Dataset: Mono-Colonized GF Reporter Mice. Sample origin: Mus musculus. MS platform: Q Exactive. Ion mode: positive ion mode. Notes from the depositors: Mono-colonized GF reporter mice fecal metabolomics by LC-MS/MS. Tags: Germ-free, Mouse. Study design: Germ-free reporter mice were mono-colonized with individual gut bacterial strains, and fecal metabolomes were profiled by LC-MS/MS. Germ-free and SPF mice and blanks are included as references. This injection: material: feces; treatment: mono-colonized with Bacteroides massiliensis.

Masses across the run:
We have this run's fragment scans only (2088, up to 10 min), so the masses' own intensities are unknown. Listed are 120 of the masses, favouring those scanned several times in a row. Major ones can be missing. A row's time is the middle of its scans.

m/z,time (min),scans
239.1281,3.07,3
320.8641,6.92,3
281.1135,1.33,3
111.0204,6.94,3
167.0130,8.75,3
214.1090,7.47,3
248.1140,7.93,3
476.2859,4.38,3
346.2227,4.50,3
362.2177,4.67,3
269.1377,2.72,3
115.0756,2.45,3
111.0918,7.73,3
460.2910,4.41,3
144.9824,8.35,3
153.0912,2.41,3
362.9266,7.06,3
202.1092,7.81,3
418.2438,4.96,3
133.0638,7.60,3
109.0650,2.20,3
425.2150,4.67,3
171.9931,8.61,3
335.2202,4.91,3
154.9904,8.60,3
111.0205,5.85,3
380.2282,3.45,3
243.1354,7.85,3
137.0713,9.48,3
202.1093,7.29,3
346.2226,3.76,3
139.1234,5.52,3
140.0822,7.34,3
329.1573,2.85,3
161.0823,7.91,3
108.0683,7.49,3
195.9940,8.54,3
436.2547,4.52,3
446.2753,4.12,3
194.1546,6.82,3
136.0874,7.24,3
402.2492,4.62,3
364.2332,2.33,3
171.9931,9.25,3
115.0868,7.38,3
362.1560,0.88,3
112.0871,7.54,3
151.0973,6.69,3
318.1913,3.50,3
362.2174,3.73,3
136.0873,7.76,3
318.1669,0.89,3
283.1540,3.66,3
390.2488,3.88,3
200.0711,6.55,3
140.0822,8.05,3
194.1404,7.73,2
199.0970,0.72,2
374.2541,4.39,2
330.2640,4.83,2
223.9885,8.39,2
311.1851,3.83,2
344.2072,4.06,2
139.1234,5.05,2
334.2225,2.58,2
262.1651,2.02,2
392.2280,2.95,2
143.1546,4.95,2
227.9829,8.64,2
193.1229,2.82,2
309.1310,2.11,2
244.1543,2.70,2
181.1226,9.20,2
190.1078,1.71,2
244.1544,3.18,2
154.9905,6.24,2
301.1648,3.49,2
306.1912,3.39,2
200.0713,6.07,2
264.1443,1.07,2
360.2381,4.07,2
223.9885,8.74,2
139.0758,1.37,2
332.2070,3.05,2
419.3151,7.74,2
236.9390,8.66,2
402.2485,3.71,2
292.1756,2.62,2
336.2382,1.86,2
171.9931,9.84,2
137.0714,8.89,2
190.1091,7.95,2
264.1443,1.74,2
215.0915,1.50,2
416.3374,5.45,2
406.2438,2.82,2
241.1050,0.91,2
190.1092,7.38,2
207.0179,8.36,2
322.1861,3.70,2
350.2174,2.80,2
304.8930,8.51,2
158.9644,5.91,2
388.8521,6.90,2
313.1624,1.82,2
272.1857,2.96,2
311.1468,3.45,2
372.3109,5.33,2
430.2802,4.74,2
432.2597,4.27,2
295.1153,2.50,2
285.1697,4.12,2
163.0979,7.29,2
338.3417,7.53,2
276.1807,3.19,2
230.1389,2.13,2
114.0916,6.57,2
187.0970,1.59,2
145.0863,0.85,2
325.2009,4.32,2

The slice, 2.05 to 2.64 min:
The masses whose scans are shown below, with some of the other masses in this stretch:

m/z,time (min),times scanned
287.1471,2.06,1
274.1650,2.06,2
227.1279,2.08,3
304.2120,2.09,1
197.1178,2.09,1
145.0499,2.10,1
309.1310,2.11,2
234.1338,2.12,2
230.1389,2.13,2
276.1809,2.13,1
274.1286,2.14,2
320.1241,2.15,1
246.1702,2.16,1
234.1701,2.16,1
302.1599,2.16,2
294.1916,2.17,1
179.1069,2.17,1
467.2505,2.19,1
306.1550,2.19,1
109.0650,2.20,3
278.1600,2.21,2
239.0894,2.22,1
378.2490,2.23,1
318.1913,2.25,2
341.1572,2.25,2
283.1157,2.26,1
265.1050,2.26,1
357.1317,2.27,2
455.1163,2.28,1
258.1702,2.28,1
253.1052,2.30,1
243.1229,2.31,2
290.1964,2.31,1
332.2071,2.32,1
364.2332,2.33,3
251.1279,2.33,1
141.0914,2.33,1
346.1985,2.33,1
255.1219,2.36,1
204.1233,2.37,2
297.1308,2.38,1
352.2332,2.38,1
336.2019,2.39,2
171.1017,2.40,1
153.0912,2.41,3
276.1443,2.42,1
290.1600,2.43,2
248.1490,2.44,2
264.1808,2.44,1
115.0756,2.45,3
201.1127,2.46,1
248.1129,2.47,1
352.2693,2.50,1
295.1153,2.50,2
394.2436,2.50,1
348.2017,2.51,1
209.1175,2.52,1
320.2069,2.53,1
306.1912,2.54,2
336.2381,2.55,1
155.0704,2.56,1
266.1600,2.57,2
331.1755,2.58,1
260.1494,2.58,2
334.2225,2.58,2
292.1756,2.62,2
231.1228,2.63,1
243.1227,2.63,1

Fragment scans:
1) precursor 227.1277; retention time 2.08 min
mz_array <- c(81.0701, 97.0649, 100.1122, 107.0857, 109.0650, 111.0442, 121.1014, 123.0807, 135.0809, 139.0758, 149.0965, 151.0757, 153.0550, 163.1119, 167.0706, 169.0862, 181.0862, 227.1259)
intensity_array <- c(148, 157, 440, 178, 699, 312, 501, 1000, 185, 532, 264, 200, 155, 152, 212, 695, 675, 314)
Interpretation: Neutral losses: C2H6O to 181.0862, CH2O2 + H2O to 163.1119, C6H10O4 to 81.0701. By mass alone: 163.1119 C11H15O+, 153.0550 C8H9O3+, 149.0965 C10H13O+, 135.0809 C9H11O+, 111.0442 C6H7O2+, 109.0650 C7H9O+, 107.0857 C8H11+, 97.0649 C6H9O+, 81.0701 C6H9+. No formula scored well. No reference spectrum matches.

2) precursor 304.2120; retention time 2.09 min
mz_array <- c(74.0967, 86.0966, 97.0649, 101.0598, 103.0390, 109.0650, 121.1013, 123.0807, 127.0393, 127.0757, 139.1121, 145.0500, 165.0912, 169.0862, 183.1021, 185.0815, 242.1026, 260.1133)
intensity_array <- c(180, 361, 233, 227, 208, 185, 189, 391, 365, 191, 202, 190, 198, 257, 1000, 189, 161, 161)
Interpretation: Tentative composition C15H30NO5+. This scan alone may not settle the call.
Fragment ions:
165.0912 C10H13O2+
145.0500 C6H9O4+ (C9H21NO lost)
139.1121 C9H15O+ (C6H15NO4 lost)
127.0757 C7H11O2+ (C8H19NO3 lost)
127.0393 C6H7O3+
109.0650 C7H9O+
103.0390 C4H7O3+
101.0598 C5H9O2+
97.0649 C6H9O+

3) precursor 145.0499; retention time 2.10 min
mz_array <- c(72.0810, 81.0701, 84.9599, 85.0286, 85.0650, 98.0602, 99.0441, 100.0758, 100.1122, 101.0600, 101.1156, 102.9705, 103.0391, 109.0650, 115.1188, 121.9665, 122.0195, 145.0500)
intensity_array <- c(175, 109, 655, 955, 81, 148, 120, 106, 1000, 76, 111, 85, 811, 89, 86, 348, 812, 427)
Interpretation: Tentative composition C6H9O4+. Much of the strong signal is not assigned to this ion.

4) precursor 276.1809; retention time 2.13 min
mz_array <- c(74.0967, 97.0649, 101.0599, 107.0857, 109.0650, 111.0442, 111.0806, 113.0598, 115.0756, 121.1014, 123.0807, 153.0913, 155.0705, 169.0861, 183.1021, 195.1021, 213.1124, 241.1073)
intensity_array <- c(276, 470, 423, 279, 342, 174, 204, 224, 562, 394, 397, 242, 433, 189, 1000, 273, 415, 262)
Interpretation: Tentative composition C13H26NO5+.
Fragment ions:
213.1124 C11H17O4+
195.1021 C11H15O3+
183.1021 C10H15O3+
115.0756 C6H11O2+ (C7H15NO3 lost)
113.0598 C6H9O2+ (C7H17NO3 lost)
111.0806 C7H11O+ (C6H15NO4 lost)
111.0442 C6H7O2+
109.0650 C7H9O+
107.0857 C8H11+
101.0599 C5H9O2+ (C8H17NO3 lost)
97.0649 C6H9O+ (C7H17NO4 lost)

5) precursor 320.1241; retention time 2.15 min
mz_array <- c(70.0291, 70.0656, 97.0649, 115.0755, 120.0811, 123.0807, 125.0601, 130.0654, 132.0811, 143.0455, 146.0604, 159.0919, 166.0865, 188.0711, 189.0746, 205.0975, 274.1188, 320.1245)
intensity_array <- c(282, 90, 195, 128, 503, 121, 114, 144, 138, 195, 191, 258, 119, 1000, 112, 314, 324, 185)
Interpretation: [M+H]+ of C15H17N3O5; a weak lead is aspartyltryptophan, NC(CC(=O)O)C(=O)NC(Cc1c[nH]c2ccccc12)C(=O)O or something close to it. Class: Carboxylic acids and derivatives.
Candidates for C15H17N3O5 [M+H]+, with the chance of each:
aspartyltryptophan, NC(CC(=O)O)C(=O)NC(Cc1c[nH]c2ccccc12)C(=O)O: 0.34
NC(CC(=O)NC(Cc1c[nH]c2ccccc12)C(=O)O)C(=O)O: 0.03
something else: 0.63
Fragment ions:
320.1245 C15H18N3O5+ precursor
274.1188 C14H16N3O3+ (CH2O2 lost)
205.0975 C11H13N2O2+ (C4H5NO3 lost)
188.0711 C11H10NO2+ (C4H8N2O3 lost)
166.0865 C9H12NO2+ (C6H6N2O3 lost)
159.0919 C10H11N2+ (C5H7NO5 lost)
146.0604 C9H8NO+ (C6H10N2O4 lost)
143.0455 C5H7N2O3+ (C10H11NO2 lost)
132.0811 C9H10N+ (C6H8N2O5 lost)
130.0654 C9H8N+ (C6H10N2O5 lost)
125.0601 C7H9O2+ (C8H9N3O3 lost)
120.0811 C8H10N+
115.0755 C6H11O2+
97.0649 C6H9O+
70.0656 C4H8N+
70.0291 C3H4NO+

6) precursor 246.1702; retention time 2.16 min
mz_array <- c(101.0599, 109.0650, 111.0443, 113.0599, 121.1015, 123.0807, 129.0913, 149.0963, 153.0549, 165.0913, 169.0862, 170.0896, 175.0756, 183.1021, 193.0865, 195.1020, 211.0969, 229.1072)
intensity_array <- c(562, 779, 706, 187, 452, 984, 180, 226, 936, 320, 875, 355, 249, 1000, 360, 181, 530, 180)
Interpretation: C12H24NO4+; most likely C12H20O4 as [M+NH4]+. No structure assigned.
Fragment ions:
183.1021 C10H15O3+
169.0862 C9H13O3+
165.0913 C10H13O2+
149.0963 C10H13O+
129.0913 C7H13O2+ (C5H11NO2 lost)
113.0599 C6H9O2+ (C6H15NO2 lost)
111.0443 C6H7O2+
109.0650 C7H9O+
101.0599 C5H9O2+ (C7H15NO2 lost)

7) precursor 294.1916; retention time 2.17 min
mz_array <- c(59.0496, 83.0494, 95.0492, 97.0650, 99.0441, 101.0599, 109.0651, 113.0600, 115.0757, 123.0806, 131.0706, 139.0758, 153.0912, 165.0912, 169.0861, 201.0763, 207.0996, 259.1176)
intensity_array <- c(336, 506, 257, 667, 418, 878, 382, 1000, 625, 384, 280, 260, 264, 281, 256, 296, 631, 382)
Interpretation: The ion is C13H28NO6+. This scan alone may not settle the call.
Fragment ions:
165.0912 C10H13O2+
153.0912 C9H13O2+
139.0758 C8H11O2+
131.0706 C6H11O3+ (C7H17NO3 lost)
115.0757 C6H11O2+ (C7H17NO4 lost)
113.0600 C6H9O2+
109.0651 C7H9O+
101.0599 C5H9O2+ (C8H19NO4 lost)
99.0441 C5H7O2+
97.0650 C6H9O+
95.0492 C6H7O+
83.0494 C5H7O+
59.0496 C3H7O+

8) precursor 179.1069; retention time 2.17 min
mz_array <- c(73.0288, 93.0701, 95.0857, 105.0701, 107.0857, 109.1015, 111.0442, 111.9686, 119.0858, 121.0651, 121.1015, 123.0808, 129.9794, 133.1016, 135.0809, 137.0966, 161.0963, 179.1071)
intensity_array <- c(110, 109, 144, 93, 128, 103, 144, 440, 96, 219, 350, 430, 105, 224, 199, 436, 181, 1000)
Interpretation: The ion is C11H15O2+.
Candidates, with the chance of each:
CC1=CC(=O)CC(C)(C)C1=CC=O as [M+H]+: 0.06
Loliolide, CC1(C)CC(O)CC2(C)OC(=O)C=C12 as [M+H-H2O]+: 0.04
something else: 0.90
Fragment ions:
179.1071 C11H15O2+ precursor
161.0963 C11H13O+ (H2O lost)
135.0809 C9H11O+ (C2H4O lost)
133.1016 C10H13+ (CH2O2 lost)
121.0651 C8H9O+ (C3H6O lost)
119.0858 C9H11+ (C2H4O2 lost)
111.0442 C6H7O2+ (C5H8 lost)
109.1015 C8H13+ (C3H2O2 lost)
107.0857 C8H11+ (C3H4O2 lost)
105.0701 C8H9+ (C3H6O2 lost)
95.0857 C7H11+ (C4H4O2 lost)
93.0701 C7H9+ (C4H6O2 lost)
73.0288 C3H5O2+ (C8H10 lost)

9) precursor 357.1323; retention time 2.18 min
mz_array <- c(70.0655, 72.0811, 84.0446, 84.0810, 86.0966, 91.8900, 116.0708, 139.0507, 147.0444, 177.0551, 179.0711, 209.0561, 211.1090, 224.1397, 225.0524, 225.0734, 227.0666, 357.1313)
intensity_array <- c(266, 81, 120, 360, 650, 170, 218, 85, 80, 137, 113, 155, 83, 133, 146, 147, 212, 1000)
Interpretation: By mass alone: 139.0507 C6H7N2O2+, 116.0708 C5H10NO2+, 86.0966 C5H12N+, 84.0810 C5H10N+, 84.0446 C4H6NO+, 72.0811 C4H10N+, 70.0655 C4H8N+. Often a marker: 86.0966 (leucine or isoleucine immonium), 84.0810 (lysine or pipecolate immonium), 84.0446 (glutamate or glutamine fragment); isomers are possible. No formula scored well. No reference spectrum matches.

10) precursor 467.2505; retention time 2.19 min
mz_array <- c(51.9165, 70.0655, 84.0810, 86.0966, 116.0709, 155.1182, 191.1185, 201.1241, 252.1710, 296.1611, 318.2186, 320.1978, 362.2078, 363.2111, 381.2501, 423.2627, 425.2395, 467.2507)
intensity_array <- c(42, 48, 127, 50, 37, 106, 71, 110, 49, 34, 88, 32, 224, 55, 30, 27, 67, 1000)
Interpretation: C22H35N4O7+; most likely C22H34N4O7 as [M+H]+. No structure assigned.
Fragment ions:
467.2507 C22H35N4O7+ precursor
425.2395 C20H33N4O6+ (C2H2O lost)
423.2627 C21H35N4O5+ (CO2 lost)
381.2501 C19H33N4O4+ (C3H2O3 lost)
362.2078 C19H28N3O4+ (C3H7NO3 lost)
320.1978 C17H26N3O3+ (C5H9NO4 lost)
318.2186 C18H28N3O2+ (C4H7NO5 lost)
296.1611 C14H22N3O4+ (C8H13NO3 lost)
252.1710 C13H22N3O2+
201.1241 C9H17N2O3+
191.1185 C11H15N2O+
155.1182 C8H15N2O+
116.0709 C5H10NO2+
86.0966 C5H12N+
84.0810 C5H10N+
70.0655 C4H8N+

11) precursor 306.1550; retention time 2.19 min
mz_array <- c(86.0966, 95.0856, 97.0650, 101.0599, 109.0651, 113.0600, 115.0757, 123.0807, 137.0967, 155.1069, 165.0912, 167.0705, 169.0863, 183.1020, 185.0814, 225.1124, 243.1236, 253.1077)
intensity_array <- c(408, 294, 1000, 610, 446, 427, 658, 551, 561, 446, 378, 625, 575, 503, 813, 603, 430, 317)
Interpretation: The ion is C13H24NO7+.
Fragment ions:
253.1077 C13H17O5+ (2 H2O + NH3 lost)
243.1236 C12H19O5+ (CH5NO2 lost)
225.1124 C12H17O4+
185.0814 C9H13O4+ (C4H11NO3 lost)
183.1020 C10H15O3+ (C3H9NO4 lost)
169.0863 C9H13O3+ (C4H11NO4 lost)
167.0705 C9H11O3+
165.0912 C10H13O2+
155.1069 C9H15O2+ (C4H9NO5 lost)
115.0757 C6H11O2+ (C7H13NO5 lost)
113.0600 C6H9O2+ (C7H15NO5 lost)
109.0651 C7H9O+ (C6H15NO6 lost)
101.0599 C5H9O2+
97.0650 C6H9O+
95.0856 C7H11+

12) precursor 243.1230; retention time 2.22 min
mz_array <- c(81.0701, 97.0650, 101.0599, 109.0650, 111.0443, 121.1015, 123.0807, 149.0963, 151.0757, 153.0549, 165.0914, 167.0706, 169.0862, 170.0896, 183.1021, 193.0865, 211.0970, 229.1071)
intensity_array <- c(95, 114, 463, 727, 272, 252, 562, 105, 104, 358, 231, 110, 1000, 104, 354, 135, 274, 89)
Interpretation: C12H19O5+; most likely C12H18O5 as [M+H]+. No structure assigned.
Fragment ions:
229.1071 C11H17O5+ (CH2 lost)
211.0970 C11H15O4+ (CH4O lost)
193.0865 C11H13O3+
183.1021 C10H15O3+ (C2H4O2 lost)
169.0862 C9H13O3+ (C3H6O2 lost)
167.0706 C9H11O3+ (C3H8O2 lost)
165.0914 C10H13O2+ (C2H6O3 lost)
153.0549 C8H9O3+ (C4H10O2 lost)
151.0757 C9H11O2+ (C3H8O3 lost)
149.0963 C10H13O+ (C2H6O4 lost)
111.0443 C6H7O2+ (C6H12O3 lost)
109.0650 C7H9O+ (C5H10O4 lost)
101.0599 C5H9O2+ (C7H10O3 lost)
97.0650 C6H9O+ (C6H10O4 lost)
81.0701 C6H9+ (C6H10O5 lost)

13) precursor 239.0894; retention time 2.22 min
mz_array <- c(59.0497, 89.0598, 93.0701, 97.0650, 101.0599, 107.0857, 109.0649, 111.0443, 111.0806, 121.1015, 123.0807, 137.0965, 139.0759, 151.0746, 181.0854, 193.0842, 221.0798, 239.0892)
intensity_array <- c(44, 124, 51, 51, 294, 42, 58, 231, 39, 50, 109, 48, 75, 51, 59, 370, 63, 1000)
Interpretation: Tentative composition C10H16NaO5+. This scan alone may not settle the call.
Fragment ions:
239.0892 C10H16NaO5+ precursor
221.0798 C10H14NaO4+ (H2O lost)
193.0842 C9H14NaO3+ (CH2O2 lost)
181.0854 C10H13O3+
139.0759 C8H11O2+ (C2H5NaO3 lost)
111.0806 C7H11O+ (C3H5NaO4 lost)
111.0443 C6H7O2+ (C4H9NaO3 lost)
109.0649 C7H9O+ (C3H7NaO4 lost)
107.0857 C8H11+ (C2H5NaO5 lost)
101.0599 C5H9O2+ (C5H7NaO3 lost)
97.0650 C6H9O+ (C4H7NaO4 lost)
93.0701 C7H9+ (C3H7NaO5 lost)
89.0598 C4H9O2+ (C6H7NaO3 lost)
59.0497 C3H7O+ (C7H9NaO4 lost)

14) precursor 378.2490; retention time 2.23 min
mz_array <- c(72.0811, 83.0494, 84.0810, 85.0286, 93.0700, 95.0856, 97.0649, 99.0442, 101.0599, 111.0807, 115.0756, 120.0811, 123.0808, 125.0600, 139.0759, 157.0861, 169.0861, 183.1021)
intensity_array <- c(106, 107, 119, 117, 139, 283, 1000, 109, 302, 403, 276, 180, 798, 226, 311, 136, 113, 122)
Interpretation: C18H36NO7+; most likely C18H32O7 as [M+NH4]+. No structure assigned.
Candidates for C18H32O7 [M+NH4]+, with the chance of each:
CC1(C)OCC(C2OC(C)(C)OC2CC2OOC(C)(C)C(C)(C)O2)O1: 0.05
CC1(C)OCC(C2OC(C)(C)OC2C2OC(C)(C)OC2CCCO)O1: 0.05
something else: 0.90
Fragment ions:
183.1021 C10H15O3+
169.0861 C9H13O3+
157.0861 C8H13O3+
139.0759 C8H11O2+
125.0600 C7H9O2+
115.0756 C6H11O2+
111.0807 C7H11O+
101.0599 C5H9O2+
99.0442 C5H7O2+
97.0649 C6H9O+
95.0856 C7H11+
93.0700 C7H9+
85.0286 C4H5O2+
83.0494 C5H7O+

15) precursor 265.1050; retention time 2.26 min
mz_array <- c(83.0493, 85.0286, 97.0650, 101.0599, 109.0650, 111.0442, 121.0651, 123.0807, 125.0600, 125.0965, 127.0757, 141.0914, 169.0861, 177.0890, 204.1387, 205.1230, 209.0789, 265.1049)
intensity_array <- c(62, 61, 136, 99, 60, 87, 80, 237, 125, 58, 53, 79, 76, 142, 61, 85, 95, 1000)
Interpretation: Elutes with scan 12, and the two masses fit one molecule, C12H18O5, as [M+H]+ there and [M+Na]+ here. Going by this scan only: By mass alone: 141.0914 C8H13O2+, 127.0757 C7H11O2+, 125.0965 C8H13O+, 125.0600 C7H9O2+, 121.0651 C8H9O+, 111.0442 C6H7O2+, 109.0650 C7H9O+, 101.0599 C5H9O2+, 97.0650 C6H9O+, 85.0286 C4H5O2+, 83.0493 C5H7O+. No formula scored well. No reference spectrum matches.

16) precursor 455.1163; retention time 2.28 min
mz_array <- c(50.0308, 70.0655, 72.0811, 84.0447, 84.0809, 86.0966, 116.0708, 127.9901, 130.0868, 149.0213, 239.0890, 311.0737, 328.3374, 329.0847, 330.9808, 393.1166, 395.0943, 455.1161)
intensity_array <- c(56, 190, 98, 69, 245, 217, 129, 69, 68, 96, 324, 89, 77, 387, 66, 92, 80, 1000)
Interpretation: Neutral losses: C2H4O2 to 395.0943. By mass alone: 130.0868 C6H12NO2+, 116.0708 C5H10NO2+, 86.0966 C5H12N+, 84.0809 C5H10N+, 84.0447 C4H6NO+, 72.0811 C4H10N+, 70.0655 C4H8N+. Often a marker: 86.0966 (leucine or isoleucine immonium), 84.0809 (lysine or pipecolate immonium), 84.0447 (glutamate or glutamine fragment); isomers are possible. No formula scored well. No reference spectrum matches.

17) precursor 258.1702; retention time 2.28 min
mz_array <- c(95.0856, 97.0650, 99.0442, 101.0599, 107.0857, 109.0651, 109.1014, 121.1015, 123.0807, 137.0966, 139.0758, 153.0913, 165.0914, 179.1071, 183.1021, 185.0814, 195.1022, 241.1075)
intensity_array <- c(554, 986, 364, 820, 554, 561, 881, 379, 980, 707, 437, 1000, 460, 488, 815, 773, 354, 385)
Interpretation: C13H24NO4+; most likely C13H20O4 as [M+NH4]+. No structure assigned.
Fragment ions:
195.1022 C11H15O3+
185.0814 C9H13O4+ (C4H11N lost)
183.1021 C10H15O3+ (C3H9NO lost)
179.1071 C11H15O2+
165.0914 C10H13O2+
153.0913 C9H13O2+ (C4H11NO2 lost)
139.0758 C8H11O2+ (C5H13NO2 lost)
109.1014 C8H13+ (C5H11NO4 lost)
109.0651 C7H9O+ (C6H15NO3 lost)
107.0857 C8H11+ (C5H13NO4 lost)
101.0599 C5H9O2+ (C8H15NO2 lost)
99.0442 C5H7O2+ (C8H17NO2 lost)
97.0650 C6H9O+ (C7H15NO3 lost)
95.0856 C7H11+ (C6H13NO4 lost)

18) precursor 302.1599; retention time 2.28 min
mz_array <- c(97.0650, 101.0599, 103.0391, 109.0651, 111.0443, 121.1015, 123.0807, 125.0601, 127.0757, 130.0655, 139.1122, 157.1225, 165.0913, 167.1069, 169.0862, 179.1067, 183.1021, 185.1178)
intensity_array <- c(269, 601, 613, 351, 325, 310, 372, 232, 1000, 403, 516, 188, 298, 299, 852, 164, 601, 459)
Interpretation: Tentative composition C14H24NO6+.
Fragment ions:
185.1178 C10H17O3+ (C4H7NO3 lost)
183.1021 C10H15O3+ (C4H9NO3 lost)
179.1067 C11H15O2+ (C3H9NO4 lost)
169.0862 C9H13O3+ (C5H11NO3 lost)
167.1069 C10H15O2+ (C4H9NO4 lost)
165.0913 C10H13O2+ (C4H11NO4 lost)
157.1225 C9H17O2+ (C5H7NO4 lost)
139.1122 C9H15O+ (C5H9NO5 lost)
127.0757 C7H11O2+ (C7H13NO4 lost)
125.0601 C7H9O2+ (C7H15NO4 lost)
111.0443 C6H7O2+ (C8H17NO4 lost)
109.0651 C7H9O+ (C7H15NO5 lost)
103.0391 C4H7O3+ (C10H17NO3 lost)
101.0599 C5H9O2+
97.0650 C6H9O+

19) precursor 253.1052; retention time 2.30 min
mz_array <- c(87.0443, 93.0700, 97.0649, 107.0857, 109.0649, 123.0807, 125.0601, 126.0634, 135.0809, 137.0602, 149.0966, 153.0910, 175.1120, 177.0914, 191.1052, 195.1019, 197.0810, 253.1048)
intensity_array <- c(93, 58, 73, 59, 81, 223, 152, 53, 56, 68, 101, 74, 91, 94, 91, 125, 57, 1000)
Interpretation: C11H18NaO5+; most likely C11H18O5 as [M+Na]+. No structure assigned. Another ion of the same compound would help confirm this.
Fragment ions:
253.1048 C11H18NaO5+ precursor
197.0810 C10H13O4+
195.1019 C11H15O3+
191.1052 C10H16NaO2+ (CH2O3 lost)
177.0914 C11H13O2+
153.0910 C9H13O2+ (C2H5NaO3 lost)
149.0966 C10H13O+
137.0602 C8H9O2+
135.0809 C9H11O+
125.0601 C7H9O2+ (C4H9NaO3 lost)
109.0649 C7H9O+ (C4H9NaO4 lost)
107.0857 C8H11+ (C3H7NaO5 lost)
97.0649 C6H9O+ (C5H9NaO4 lost)
93.0700 C7H9+ (C4H9NaO5 lost)
87.0443 C4H7O2+ (C7H11NaO3 lost)

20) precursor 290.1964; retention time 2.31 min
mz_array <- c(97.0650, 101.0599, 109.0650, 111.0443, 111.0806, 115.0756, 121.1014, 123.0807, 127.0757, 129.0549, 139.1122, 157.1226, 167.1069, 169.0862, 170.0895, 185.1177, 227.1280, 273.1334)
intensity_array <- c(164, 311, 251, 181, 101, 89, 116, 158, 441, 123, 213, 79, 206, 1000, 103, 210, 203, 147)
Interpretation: Tentative composition C14H28NO5+.
Fragment ions:
227.1280 C12H19O4+
185.1177 C10H17O3+ (C4H11NO2 lost)
157.1226 C9H17O2+ (C5H11NO3 lost)
139.1122 C9H15O+ (C5H13NO4 lost)
129.0549 C6H9O3+ (C8H19NO2 lost)
127.0757 C7H11O2+ (C7H17NO3 lost)
115.0756 C6H11O2+ (C8H17NO3 lost)
111.0806 C7H11O+ (C7H17NO4 lost)
111.0443 C6H7O2+
109.0650 C7H9O+
101.0599 C5H9O2+ (C9H19NO3 lost)
97.0650 C6H9O+ (C8H19NO4 lost)

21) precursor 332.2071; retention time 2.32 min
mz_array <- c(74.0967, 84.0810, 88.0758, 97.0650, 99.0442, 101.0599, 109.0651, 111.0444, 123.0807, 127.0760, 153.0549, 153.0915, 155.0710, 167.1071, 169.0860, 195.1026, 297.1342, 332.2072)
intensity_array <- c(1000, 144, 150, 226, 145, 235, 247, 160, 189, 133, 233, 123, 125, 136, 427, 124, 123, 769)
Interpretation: Tentative composition C16H30NO6+. This scan alone may not settle the call.
Fragment ions:
332.2072 C16H30NO6+ precursor
169.0860 C9H13O3+ (C7H17NO3 lost)
167.1071 C10H15O2+ (C6H15NO4 lost)
155.0710 C8H11O3+ (C8H19NO3 lost)
153.0915 C9H13O2+ (C7H17NO4 lost)
153.0549 C8H9O3+
127.0760 C7H11O2+
111.0444 C6H7O2+
109.0651 C7H9O+
101.0599 C5H9O2+
99.0442 C5H7O2+
97.0650 C6H9O+
88.0758 C4H10NO+
84.0810 C5H10N+
74.0967 C4H12N+

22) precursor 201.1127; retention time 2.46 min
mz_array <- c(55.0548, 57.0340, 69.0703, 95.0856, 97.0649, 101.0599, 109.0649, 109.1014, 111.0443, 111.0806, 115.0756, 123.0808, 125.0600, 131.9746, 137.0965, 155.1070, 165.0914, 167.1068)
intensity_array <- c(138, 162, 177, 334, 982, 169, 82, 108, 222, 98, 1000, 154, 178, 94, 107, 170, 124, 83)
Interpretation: The ion is C10H17O4+.
Fragment ions:
165.0914 C10H13O2+ (2 H2O lost)
155.1070 C9H15O2+ (CH2O2 lost)
125.0600 C7H9O2+ (C3H8O2 lost)
115.0756 C6H11O2+ (C4H6O2 lost)
111.0806 C7H11O+ (C3H6O3 lost)
111.0443 C6H7O2+ (C4H10O2 lost)
109.1014 C8H13+ (C2H4O4 lost)
109.0649 C7H9O+ (C3H8O3 lost)
101.0599 C5H9O2+ (C5H8O2 lost)
97.0649 C6H9O+ (C4H8O3 lost)
95.0856 C7H11+ (C3H6O4 lost)
69.0703 C5H9+ (C5H8O4 lost)
57.0340 C3H5O+ (C7H12O3 lost)
55.0548 C4H7+ (C6H10O4 lost)

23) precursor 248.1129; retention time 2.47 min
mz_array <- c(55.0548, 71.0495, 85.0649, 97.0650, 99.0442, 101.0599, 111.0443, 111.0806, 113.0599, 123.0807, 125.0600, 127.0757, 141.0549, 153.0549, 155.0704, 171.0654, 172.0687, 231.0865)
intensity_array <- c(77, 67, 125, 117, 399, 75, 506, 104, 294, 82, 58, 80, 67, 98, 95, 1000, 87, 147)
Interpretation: C10H18NO6+; most likely C10H14O6 as [M+NH4]+. No structure assigned.
Fragment ions:
231.0865 C10H15O6+ (NH3 lost)
171.0654 C8H11O4+ (C2H7NO2 lost)
155.0704 C8H11O3+ (C2H7NO3 lost)
153.0549 C8H9O3+
141.0549 C7H9O3+ (C3H9NO3 lost)
127.0757 C7H11O2+ (C3H7NO4 lost)
125.0600 C7H9O2+ (C3H9NO4 lost)
113.0599 C6H9O2+ (C4H9NO4 lost)
111.0806 C7H11O+ (C3H7NO5 lost)
111.0443 C6H7O2+ (C4H11NO4 lost)
101.0599 C5H9O2+ (C5H9NO4 lost)
99.0442 C5H7O2+ (C5H11NO4 lost)
97.0650 C6H9O+ (C4H9NO5 lost)
85.0649 C5H9O+ (C5H9NO5 lost)
71.0495 C4H7O+ (C6H11NO5 lost)
55.0548 C4H7+ (C6H11NO6 lost)

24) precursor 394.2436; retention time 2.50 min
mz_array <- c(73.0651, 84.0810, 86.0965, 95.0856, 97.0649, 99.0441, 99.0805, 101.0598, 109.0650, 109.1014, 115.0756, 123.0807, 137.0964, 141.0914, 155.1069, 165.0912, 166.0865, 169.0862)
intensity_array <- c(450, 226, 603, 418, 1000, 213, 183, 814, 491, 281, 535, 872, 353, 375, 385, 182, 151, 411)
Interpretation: The ion is C18H36NO8+.
Fragment ions:
169.0862 C9H13O3+
166.0865 C9H12NO2+
165.0912 C10H13O2+
155.1069 C9H15O2+
141.0914 C8H13O2+
115.0756 C6H11O2+
109.1014 C8H13+
109.0650 C7H9O+
101.0598 C5H9O2+
99.0805 C6H11O+
99.0441 C5H7O2+
97.0649 C6H9O+
95.0856 C7H11+
73.0651 C4H9O+

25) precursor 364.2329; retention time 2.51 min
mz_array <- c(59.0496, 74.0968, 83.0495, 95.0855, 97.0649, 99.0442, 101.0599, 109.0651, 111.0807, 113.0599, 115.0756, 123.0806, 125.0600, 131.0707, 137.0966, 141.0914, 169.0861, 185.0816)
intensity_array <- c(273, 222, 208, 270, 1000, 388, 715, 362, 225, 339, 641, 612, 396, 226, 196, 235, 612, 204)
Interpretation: The ion is C17H34NO7+.
Fragment ions:
185.0816 C9H13O4+
169.0861 C9H13O3+
141.0914 C8H13O2+
131.0707 C6H11O3+
125.0600 C7H9O2+
115.0756 C6H11O2+
113.0599 C6H9O2+
111.0807 C7H11O+
109.0651 C7H9O+
101.0599 C5H9O2+
99.0442 C5H7O2+
97.0649 C6H9O+
95.0855 C7H11+
83.0495 C5H7O+
59.0496 C3H7O+

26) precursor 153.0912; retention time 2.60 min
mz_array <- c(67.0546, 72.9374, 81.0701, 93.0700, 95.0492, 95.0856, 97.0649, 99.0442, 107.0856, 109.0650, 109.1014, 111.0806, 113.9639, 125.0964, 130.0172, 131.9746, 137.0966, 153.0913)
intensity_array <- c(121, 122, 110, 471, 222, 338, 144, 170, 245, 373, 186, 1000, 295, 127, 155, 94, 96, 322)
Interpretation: The ion is C9H13O2+.
Fragment ions:
153.0913 C9H13O2+ precursor
125.0964 C8H13O+ (CO lost)
111.0806 C7H11O+ (C2H2O lost)
109.1014 C8H13+ (CO2 lost)
109.0650 C7H9O+ (C2H4O lost)
107.0856 C8H11+ (CH2O2 lost)
99.0442 C5H7O2+ (C4H6 lost)
97.0649 C6H9O+ (C3H4O lost)
95.0856 C7H11+ (C2H2O2 lost)
95.0492 C6H7O+ (C3H6O lost)
93.0700 C7H9+ (C2H4O2 lost)
81.0701 C6H9+ (C3H4O2 lost)
67.0546 C5H7+ (C4H6O2 lost)

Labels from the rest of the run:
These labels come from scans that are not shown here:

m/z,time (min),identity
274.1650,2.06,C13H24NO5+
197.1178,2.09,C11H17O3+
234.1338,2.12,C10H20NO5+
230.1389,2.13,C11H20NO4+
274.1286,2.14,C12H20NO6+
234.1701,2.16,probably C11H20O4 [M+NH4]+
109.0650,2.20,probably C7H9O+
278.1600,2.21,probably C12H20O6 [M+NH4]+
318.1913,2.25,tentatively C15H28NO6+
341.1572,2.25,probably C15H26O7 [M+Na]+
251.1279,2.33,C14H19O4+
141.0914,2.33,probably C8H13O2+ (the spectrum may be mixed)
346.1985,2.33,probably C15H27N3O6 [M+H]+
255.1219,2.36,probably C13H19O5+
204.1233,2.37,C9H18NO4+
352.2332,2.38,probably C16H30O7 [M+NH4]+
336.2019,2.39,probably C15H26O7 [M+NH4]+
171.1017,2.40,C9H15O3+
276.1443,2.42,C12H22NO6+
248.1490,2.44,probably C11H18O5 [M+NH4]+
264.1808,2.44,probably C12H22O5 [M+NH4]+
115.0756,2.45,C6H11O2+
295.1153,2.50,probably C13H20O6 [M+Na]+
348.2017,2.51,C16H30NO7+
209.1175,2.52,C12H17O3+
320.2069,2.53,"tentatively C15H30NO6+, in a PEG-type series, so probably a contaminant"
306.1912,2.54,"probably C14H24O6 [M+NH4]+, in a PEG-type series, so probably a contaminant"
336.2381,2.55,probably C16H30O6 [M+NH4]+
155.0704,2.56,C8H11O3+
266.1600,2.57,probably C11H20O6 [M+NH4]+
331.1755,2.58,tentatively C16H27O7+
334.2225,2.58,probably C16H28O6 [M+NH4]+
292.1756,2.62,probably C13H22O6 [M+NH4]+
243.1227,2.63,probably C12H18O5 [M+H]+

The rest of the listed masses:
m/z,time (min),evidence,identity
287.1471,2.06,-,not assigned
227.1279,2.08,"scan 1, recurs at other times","not assigned (perhaps background, or a peak's tail)"
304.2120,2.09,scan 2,tentatively C15H30NO5+
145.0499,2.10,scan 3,tentatively C6H9O4+ (the spectrum may be mixed)
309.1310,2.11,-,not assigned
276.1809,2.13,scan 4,"tentatively C13H26NO5+, in a PEG-type series, so probably a contaminant"
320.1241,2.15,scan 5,"tentatively aspartyltryptophan or an isomer, C15H17N3O5 [M+H]+"
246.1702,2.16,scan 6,probably C12H20O4 [M+NH4]+
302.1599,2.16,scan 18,tentatively C14H24NO6+
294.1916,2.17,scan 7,probably C13H28NO6+
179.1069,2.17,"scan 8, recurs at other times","C11H15O2+ (perhaps background, or a peak's tail)"
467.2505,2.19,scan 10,probably C22H34N4O7 [M+H]+
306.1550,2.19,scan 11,C13H24NO7+
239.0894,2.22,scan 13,tentatively C10H16NaO5+
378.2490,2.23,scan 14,probably C18H32O7 [M+NH4]+
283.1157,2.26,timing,probably [M+Na]+ of the molecule that gives 278.1600 (C12H20O6)
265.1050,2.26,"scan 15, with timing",probably [M+Na]+ of the molecule that gives 243.1229 (C12H18O5)
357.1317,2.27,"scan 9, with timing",probably [M+K]+ of the molecule that gives 341.1572 (C15H26O7)
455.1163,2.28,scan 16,not assigned
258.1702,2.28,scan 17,probably C13H20O4 [M+NH4]+
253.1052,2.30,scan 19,probably C11H18O5 [M+Na]+
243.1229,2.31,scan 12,probably C12H18O5 [M+H]+
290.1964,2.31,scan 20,tentatively C14H28NO5+
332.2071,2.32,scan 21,tentatively C16H30NO6+
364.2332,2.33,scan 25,"C17H34NO7+, in a PEG-type series, so probably a contaminant"
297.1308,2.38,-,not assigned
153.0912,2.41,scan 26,C9H13O2+
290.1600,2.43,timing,probably [M+NH4]+ of the molecule that gives 295.1153 (C13H20O6)
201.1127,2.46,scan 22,C10H17O4+
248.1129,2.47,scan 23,probably C10H14O6 [M+NH4]+
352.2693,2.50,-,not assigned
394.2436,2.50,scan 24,"C18H36NO8+, in a PEG-type series, so probably a contaminant"
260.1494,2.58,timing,probably [M+NH4]+ of the molecule that gives 243.1227 (C12H18O5)
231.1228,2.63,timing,probably [M+H-H2O]+ of the molecule that gives 266.1600 (C11H20O6)

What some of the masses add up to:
- At 2.21 min, 2 masses probably come from one molecule, C12H20O6: 278.1600 [M+NH4]+ and 283.1157 [M+Na]+.
- At 2.25 min, 2 masses probably come from one molecule, C15H26O7: 341.1572 [M+Na]+ and 357.1317 [M+K]+.
- At 2.31 min, 2 masses probably come from one molecule, C12H18O5: 243.1229 [M+H]+ and 265.1050 [M+Na]+.
- At 2.50 min, 2 masses probably come from one molecule, C13H20O6: 295.1153 [M+Na]+ and 290.1600 [M+NH4]+.
- At 2.57 min, 2 masses probably come from one molecule, C11H20O6: 266.1600 [M+NH4]+ and 231.1228 [M+H-H2O]+.
- At 2.63 min, 2 masses probably come from one molecule, C12H18O5: 243.1227 [M+H]+ and 260.1494 [M+NH4]+.